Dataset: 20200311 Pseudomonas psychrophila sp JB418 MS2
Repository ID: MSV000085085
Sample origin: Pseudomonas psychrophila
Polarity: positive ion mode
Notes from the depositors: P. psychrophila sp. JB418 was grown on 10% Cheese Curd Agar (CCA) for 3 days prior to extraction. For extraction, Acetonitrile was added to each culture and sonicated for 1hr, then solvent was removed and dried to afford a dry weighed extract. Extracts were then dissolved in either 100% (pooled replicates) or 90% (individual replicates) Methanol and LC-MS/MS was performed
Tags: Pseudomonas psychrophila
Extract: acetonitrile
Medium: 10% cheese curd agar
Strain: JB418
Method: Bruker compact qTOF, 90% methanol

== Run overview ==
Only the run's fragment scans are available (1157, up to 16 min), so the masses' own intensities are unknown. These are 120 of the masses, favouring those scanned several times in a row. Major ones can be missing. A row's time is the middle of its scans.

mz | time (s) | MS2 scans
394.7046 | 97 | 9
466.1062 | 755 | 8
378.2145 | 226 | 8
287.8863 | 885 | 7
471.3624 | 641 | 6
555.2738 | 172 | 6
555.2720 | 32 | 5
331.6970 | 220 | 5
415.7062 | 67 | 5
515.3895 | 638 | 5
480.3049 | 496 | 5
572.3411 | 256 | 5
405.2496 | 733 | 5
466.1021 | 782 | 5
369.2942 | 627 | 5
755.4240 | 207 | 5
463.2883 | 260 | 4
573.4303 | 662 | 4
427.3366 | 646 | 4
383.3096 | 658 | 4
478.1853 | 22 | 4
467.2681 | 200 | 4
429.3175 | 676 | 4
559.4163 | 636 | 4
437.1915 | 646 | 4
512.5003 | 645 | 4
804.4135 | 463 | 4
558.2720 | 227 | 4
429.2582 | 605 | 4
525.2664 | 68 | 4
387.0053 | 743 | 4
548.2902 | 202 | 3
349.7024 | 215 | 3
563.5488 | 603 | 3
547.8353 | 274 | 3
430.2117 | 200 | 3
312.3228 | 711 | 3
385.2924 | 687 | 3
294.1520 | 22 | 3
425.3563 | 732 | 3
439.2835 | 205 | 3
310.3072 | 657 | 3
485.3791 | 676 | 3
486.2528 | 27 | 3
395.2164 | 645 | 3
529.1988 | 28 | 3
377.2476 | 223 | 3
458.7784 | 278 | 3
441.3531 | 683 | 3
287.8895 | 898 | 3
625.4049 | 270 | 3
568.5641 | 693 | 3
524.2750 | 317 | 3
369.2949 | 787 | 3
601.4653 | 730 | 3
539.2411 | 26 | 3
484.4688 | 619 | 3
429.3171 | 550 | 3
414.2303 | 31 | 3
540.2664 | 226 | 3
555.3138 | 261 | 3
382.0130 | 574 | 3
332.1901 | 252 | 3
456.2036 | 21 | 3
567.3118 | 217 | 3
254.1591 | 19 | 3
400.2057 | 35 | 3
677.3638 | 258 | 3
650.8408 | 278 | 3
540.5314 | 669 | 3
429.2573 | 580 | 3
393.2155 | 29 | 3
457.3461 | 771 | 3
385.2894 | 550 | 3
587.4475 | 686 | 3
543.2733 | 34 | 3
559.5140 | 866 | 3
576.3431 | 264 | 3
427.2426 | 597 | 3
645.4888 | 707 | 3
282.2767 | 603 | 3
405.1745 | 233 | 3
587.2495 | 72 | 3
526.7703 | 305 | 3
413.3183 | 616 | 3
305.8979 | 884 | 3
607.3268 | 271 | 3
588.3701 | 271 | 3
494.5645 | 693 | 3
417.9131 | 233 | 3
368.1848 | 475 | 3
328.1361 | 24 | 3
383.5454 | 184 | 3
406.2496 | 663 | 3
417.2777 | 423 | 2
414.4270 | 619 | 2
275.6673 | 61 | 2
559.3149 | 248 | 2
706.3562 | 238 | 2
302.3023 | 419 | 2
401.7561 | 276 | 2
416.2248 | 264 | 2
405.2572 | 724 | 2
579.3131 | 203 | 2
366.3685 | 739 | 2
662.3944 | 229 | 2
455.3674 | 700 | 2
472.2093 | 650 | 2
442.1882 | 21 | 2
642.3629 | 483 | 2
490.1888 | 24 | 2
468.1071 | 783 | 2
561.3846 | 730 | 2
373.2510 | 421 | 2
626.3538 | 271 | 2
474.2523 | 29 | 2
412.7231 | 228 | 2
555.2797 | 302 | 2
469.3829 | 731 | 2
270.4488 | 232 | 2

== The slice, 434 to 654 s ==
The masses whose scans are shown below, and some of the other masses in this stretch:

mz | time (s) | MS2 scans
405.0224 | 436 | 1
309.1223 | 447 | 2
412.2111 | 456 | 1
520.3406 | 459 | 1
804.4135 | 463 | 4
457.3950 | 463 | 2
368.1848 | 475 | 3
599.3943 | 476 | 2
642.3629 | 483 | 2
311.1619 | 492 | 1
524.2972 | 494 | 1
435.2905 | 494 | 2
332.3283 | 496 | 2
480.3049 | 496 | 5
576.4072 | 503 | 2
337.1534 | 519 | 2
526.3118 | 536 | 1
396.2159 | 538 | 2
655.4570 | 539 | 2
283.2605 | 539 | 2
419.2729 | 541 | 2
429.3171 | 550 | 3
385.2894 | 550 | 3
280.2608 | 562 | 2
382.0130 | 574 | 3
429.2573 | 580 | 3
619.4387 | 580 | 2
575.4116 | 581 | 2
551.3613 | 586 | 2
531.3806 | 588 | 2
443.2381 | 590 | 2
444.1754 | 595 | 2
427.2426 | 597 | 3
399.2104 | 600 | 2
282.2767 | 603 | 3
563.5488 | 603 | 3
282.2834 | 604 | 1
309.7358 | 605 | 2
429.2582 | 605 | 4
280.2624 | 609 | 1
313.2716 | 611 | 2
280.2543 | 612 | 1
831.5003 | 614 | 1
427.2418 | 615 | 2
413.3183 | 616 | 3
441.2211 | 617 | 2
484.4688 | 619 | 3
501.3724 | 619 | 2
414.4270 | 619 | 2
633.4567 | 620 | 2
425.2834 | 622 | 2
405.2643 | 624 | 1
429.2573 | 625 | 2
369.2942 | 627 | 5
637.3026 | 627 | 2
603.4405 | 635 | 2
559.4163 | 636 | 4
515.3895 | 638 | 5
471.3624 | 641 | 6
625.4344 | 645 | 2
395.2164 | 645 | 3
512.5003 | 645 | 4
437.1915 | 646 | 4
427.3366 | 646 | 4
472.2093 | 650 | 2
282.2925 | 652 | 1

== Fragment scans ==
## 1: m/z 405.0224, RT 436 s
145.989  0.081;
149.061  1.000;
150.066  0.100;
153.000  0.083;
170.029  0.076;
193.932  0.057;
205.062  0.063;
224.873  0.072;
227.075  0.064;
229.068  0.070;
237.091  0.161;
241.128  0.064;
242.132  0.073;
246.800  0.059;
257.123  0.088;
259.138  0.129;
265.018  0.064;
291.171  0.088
Best ion formula, uncertain: C19H15Cl2N2O2S+.

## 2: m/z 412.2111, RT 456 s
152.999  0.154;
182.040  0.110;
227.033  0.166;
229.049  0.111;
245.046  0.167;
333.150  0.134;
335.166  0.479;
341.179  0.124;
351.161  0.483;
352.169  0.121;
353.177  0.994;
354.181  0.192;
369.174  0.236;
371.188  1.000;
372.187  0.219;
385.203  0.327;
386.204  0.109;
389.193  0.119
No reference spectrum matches. Ranked ion formulas (unconfirmed): C24H30NO5+ 0.52.

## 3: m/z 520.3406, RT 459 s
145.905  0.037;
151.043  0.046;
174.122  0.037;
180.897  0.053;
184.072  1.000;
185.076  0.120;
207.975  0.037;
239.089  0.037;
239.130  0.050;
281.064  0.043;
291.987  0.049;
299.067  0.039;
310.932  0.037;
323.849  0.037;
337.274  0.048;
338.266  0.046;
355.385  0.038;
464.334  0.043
Likely the lipid LPC 18:2 (C26H50NO7P, [M+H]+). (p = 0.74)

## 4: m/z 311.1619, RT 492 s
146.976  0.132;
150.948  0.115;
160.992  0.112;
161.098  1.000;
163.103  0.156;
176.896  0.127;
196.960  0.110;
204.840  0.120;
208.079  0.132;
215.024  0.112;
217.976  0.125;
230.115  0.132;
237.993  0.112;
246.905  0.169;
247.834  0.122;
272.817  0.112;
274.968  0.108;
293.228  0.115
Best ion formula, uncertain: C20H23O3+. A better scan would help confirm this. Some main peaks are unassigned, so the spectrum may be mixed.

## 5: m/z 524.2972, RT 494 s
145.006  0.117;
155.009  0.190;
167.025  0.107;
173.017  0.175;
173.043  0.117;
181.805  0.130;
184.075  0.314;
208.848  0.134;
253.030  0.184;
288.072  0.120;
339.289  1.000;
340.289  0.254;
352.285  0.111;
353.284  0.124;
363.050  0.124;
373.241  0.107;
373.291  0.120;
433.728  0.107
Tentatively the lipid LPS 18:1 (C24H46NO9P, [M+H]+).

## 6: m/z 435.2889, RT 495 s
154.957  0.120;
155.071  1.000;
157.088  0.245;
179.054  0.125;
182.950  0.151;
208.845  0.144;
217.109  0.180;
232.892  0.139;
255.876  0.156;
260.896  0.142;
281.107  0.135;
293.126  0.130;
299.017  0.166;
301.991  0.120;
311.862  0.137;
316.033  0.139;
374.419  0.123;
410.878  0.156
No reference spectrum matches. Formula: undetermined. Small ions: 155.071 C8H11O3+.

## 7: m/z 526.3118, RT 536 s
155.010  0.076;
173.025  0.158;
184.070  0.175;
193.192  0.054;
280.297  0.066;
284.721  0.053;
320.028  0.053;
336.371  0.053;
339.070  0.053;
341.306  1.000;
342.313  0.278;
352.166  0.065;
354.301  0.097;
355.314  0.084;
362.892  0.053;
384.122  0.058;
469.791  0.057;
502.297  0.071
Best ion formula, uncertain: C24H49NO9P+. (p = 0.74)

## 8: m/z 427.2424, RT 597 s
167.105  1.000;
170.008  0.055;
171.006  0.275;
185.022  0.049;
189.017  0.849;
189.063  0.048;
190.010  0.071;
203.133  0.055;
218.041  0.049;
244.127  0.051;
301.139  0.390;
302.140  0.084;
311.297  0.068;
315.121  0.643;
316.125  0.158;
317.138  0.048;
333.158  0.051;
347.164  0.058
Likely formula C24H36O5 ([M+Na]+, ion C24H36NaO5+). (p = 0.93).
Candidates for C24H36O5 [M+Na]+, with the chance of each:
- CCCCC(CC)COC(=O)c1ccccc1C(=O)OCC(CC)CCC(C)=O (in silico) 8%
- 2-O-octanoyl 1-O-octyl benzene-1,2-dicarboxylate, CCCCCCCCOC(=O)c1ccccc1C(=O)OC(=O)CCCCCCC 5%
- other 87%

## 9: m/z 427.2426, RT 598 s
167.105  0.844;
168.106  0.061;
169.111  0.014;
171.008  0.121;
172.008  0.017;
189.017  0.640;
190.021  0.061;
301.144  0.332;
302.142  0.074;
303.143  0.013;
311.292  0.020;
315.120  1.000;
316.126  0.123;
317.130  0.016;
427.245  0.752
Likely formula C24H36O5 ([M+Na]+, ion C24H36NaO5+). (p = 0.97).
Candidates for C24H36O5 [M+Na]+, with the chance of each:
- CCCCC(CC)COC(=O)c1ccccc1C(=O)OCC(CC)CCC(C)=O (in silico) 8%
- 2-O-octanoyl 1-O-octyl benzene-1,2-dicarboxylate, CCCCCCCCOC(=O)c1ccccc1C(=O)OC(=O)CCCCCCC 5%
- other 87%

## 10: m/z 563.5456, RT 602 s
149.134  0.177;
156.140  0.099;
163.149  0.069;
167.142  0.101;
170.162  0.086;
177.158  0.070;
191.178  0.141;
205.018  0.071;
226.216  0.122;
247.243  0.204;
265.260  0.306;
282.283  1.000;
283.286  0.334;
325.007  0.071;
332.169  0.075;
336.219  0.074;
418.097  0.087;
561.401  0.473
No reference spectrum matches. Formula: undetermined. Small ions: 163.149 C12H19+.

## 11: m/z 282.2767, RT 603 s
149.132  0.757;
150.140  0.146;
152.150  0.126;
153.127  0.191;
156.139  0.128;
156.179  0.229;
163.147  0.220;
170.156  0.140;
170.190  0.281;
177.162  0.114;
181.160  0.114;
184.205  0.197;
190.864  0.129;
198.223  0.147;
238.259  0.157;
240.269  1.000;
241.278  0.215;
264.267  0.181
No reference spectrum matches. Formula: undetermined. Mass differences fit H2O to 264.267.

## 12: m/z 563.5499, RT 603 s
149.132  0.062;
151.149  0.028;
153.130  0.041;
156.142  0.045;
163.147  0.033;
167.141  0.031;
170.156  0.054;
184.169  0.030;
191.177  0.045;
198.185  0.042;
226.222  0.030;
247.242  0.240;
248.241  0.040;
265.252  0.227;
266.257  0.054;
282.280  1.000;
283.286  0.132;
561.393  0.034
The ion is C36H71N2O2+. (p = 1.00)

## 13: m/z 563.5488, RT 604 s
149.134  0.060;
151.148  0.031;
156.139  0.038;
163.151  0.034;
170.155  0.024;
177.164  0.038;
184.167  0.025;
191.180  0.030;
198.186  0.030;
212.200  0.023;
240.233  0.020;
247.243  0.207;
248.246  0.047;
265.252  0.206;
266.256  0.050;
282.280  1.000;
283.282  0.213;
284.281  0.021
The ion is C36H71N2O2+. (p = 1.00)

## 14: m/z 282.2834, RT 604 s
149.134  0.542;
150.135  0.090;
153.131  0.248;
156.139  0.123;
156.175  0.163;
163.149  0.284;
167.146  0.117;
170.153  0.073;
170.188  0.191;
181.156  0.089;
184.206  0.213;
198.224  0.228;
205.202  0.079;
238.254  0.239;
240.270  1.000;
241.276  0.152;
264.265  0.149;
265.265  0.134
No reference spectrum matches. Formula: undetermined.

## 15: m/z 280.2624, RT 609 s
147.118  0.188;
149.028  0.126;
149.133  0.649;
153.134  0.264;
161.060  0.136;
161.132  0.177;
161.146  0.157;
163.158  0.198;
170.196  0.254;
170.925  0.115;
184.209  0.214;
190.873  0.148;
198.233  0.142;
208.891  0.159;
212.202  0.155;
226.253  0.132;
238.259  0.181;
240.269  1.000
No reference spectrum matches. Ranked ion formulas (unconfirmed): C18H34NO+ 0.29. Small ions: 149.133 C11H17+.

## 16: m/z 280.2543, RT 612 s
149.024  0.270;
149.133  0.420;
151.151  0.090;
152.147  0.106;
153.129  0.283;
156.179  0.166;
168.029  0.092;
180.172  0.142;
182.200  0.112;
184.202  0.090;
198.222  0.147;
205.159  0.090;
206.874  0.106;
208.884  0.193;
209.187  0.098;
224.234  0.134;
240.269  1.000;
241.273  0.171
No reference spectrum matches. Formula: undetermined.

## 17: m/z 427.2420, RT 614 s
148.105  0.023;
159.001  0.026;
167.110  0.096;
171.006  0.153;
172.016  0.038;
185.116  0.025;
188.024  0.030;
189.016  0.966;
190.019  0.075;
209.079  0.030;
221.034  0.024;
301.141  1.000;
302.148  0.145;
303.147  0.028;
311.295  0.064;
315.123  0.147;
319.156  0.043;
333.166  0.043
Likely formula C24H36O5 ([M+Na]+, ion C24H36NaO5+). (p = 0.97).
Candidates for C24H36O5 [M+Na]+, with the chance of each:
- 2-O-octanoyl 1-O-octyl benzene-1,2-dicarboxylate, CCCCCCCCOC(=O)c1ccccc1C(=O)OC(=O)CCCCCCC 49%
- CCCCC(CC)COC(=O)c1ccccc1C(=O)OC(=O)C(CC)CCCC (in silico) 3%
- other 48%

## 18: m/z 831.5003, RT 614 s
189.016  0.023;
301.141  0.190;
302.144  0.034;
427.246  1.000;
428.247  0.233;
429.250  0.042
Elutes with scan 17, and together they fit one molecule, C24H36O5, as [M+Na]+ there and [2M+Na]+ here. So this ion is probably C48H72NaO10+.

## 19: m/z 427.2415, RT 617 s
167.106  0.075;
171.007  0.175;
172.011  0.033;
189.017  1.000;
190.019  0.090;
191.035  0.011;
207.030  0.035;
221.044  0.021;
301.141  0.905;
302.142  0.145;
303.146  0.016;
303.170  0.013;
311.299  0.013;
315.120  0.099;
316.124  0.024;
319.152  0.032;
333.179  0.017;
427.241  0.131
Likely formula C24H36O5 ([M+Na]+, ion C24H36NaO5+). (p = 0.99).
Candidates for C24H36O5 [M+Na]+, with the chance of each:
- 2-O-octanoyl 1-O-octyl benzene-1,2-dicarboxylate, CCCCCCCCOC(=O)c1ccccc1C(=O)OC(=O)CCCCCCC 49%
- CCCCC(CC)COC(=O)c1ccccc1C(=O)OC(=O)C(CC)CCCC (in silico) 3%
- other 48%

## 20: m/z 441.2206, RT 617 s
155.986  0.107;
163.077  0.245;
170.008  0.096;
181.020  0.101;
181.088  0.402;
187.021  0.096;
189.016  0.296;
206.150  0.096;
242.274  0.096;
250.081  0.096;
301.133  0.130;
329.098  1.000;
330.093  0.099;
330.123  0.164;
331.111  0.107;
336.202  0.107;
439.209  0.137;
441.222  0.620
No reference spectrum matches. Formula: undetermined. Small ions: 170.008 C6H4NO5+.

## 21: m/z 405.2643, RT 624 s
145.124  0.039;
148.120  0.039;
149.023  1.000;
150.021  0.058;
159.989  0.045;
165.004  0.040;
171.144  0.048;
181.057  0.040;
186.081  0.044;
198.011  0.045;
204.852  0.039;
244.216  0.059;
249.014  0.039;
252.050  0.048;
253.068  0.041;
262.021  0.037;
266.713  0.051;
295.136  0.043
Best ion formula, uncertain: C24H37O5+. (p = 0.85)

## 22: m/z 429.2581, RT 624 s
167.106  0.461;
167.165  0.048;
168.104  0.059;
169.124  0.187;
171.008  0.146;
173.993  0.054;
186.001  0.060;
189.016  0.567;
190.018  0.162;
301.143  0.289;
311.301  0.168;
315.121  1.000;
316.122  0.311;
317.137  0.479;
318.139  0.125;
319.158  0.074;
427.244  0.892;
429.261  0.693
Likely formula C24H38O5 ([M+Na]+, ion C24H38NaO5+). (p = 0.93)

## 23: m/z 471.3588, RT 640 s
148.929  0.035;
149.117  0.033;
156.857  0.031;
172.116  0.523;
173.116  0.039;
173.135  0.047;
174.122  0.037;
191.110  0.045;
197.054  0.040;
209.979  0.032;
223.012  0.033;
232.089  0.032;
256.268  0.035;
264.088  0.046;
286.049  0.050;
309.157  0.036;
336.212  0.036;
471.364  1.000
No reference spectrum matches. Formula: undetermined. Small ions: 174.122 C7H16N3O2+, 149.117 C7H17O3+.

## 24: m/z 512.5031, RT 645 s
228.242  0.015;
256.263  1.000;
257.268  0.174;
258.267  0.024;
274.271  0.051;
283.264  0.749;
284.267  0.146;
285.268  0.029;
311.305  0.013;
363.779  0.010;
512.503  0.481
The ion is C32H66NO3+. (p = 0.99)

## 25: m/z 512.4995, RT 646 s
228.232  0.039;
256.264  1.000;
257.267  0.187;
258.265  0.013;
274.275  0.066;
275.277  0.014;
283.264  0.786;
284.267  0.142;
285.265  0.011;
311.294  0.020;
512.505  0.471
The ion is C32H66NO3+. (p = 0.94)

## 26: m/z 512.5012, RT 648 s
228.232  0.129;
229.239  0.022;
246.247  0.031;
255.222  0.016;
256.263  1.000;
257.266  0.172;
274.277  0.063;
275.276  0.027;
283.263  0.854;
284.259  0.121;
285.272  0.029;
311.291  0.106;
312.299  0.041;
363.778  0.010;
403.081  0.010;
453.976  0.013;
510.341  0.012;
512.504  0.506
The ion is C32H66NO3+. (p = 0.94)

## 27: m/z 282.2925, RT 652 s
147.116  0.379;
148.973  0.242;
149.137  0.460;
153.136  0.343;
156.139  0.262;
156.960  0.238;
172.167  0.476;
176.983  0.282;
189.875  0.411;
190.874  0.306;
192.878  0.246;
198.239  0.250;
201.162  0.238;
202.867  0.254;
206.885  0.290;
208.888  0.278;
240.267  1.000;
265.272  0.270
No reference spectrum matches. Formula: undetermined.

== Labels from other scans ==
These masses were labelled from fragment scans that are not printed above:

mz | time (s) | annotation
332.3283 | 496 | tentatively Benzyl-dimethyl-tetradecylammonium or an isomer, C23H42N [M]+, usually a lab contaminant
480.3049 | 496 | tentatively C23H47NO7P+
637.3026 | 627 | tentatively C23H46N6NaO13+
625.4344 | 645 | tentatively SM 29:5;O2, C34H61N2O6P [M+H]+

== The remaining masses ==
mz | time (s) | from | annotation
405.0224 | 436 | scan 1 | tentatively C19H15Cl2N2O2S+
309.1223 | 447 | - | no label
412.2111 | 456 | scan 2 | no label
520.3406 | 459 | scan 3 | likely LPC 18:2, C26H50NO7P [M+H]+
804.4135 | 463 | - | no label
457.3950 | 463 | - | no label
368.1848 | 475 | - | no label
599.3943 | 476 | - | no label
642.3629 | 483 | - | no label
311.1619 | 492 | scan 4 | tentatively C20H23O3+ (the spectrum may be mixed)
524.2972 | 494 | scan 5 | tentatively LPS 18:1, C24H46NO9P [M+H]+
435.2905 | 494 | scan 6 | no label
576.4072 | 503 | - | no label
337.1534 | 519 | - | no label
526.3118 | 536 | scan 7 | tentatively C24H49NO9P+
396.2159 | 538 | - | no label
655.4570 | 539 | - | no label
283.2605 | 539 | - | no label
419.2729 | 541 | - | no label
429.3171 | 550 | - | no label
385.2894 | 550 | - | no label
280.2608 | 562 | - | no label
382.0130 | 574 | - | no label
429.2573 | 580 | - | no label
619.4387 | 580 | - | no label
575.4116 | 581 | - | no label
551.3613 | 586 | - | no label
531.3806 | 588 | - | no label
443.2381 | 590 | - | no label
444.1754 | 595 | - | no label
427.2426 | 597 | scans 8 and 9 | probably C24H36O5 [M+Na]+
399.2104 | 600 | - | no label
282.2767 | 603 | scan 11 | no label
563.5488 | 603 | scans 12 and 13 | C36H71N2O2+
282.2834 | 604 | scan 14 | no label
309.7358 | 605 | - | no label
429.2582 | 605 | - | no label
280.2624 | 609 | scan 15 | no label
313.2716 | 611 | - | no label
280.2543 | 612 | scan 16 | no label
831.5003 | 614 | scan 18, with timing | probably [2M+Na]+ of the molecule that gives 427.2418 (C24H36O5)
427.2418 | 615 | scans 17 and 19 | probably C24H36O5 [M+Na]+
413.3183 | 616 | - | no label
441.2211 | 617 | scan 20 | no label
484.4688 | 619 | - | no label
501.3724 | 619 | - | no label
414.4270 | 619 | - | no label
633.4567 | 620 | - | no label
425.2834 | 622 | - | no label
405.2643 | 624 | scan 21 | tentatively C24H37O5+
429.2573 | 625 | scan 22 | probably C24H38O5 [M+Na]+
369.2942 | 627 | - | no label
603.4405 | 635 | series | likely an ethoxylated polymer, in a series 44.026 Da apart in neutral mass
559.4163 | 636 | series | likely an ethoxylated polymer, in a series 44.026 Da apart in neutral mass
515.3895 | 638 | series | likely an ethoxylated polymer, in a series 44.026 Da apart in neutral mass
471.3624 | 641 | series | likely an ethoxylated polymer, in a series 44.026 Da apart in neutral mass
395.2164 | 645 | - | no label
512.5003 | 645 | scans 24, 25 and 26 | C32H66NO3+
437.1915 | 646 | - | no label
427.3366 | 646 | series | likely an ethoxylated polymer, in a series 44.026 Da apart in neutral mass
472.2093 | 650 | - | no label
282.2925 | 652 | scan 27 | no label

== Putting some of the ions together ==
- At 615 s, 2 masses probably come from one molecule, C24H36O5: 427.2418 [M+Na]+ and 831.5003 [2M+Na]+.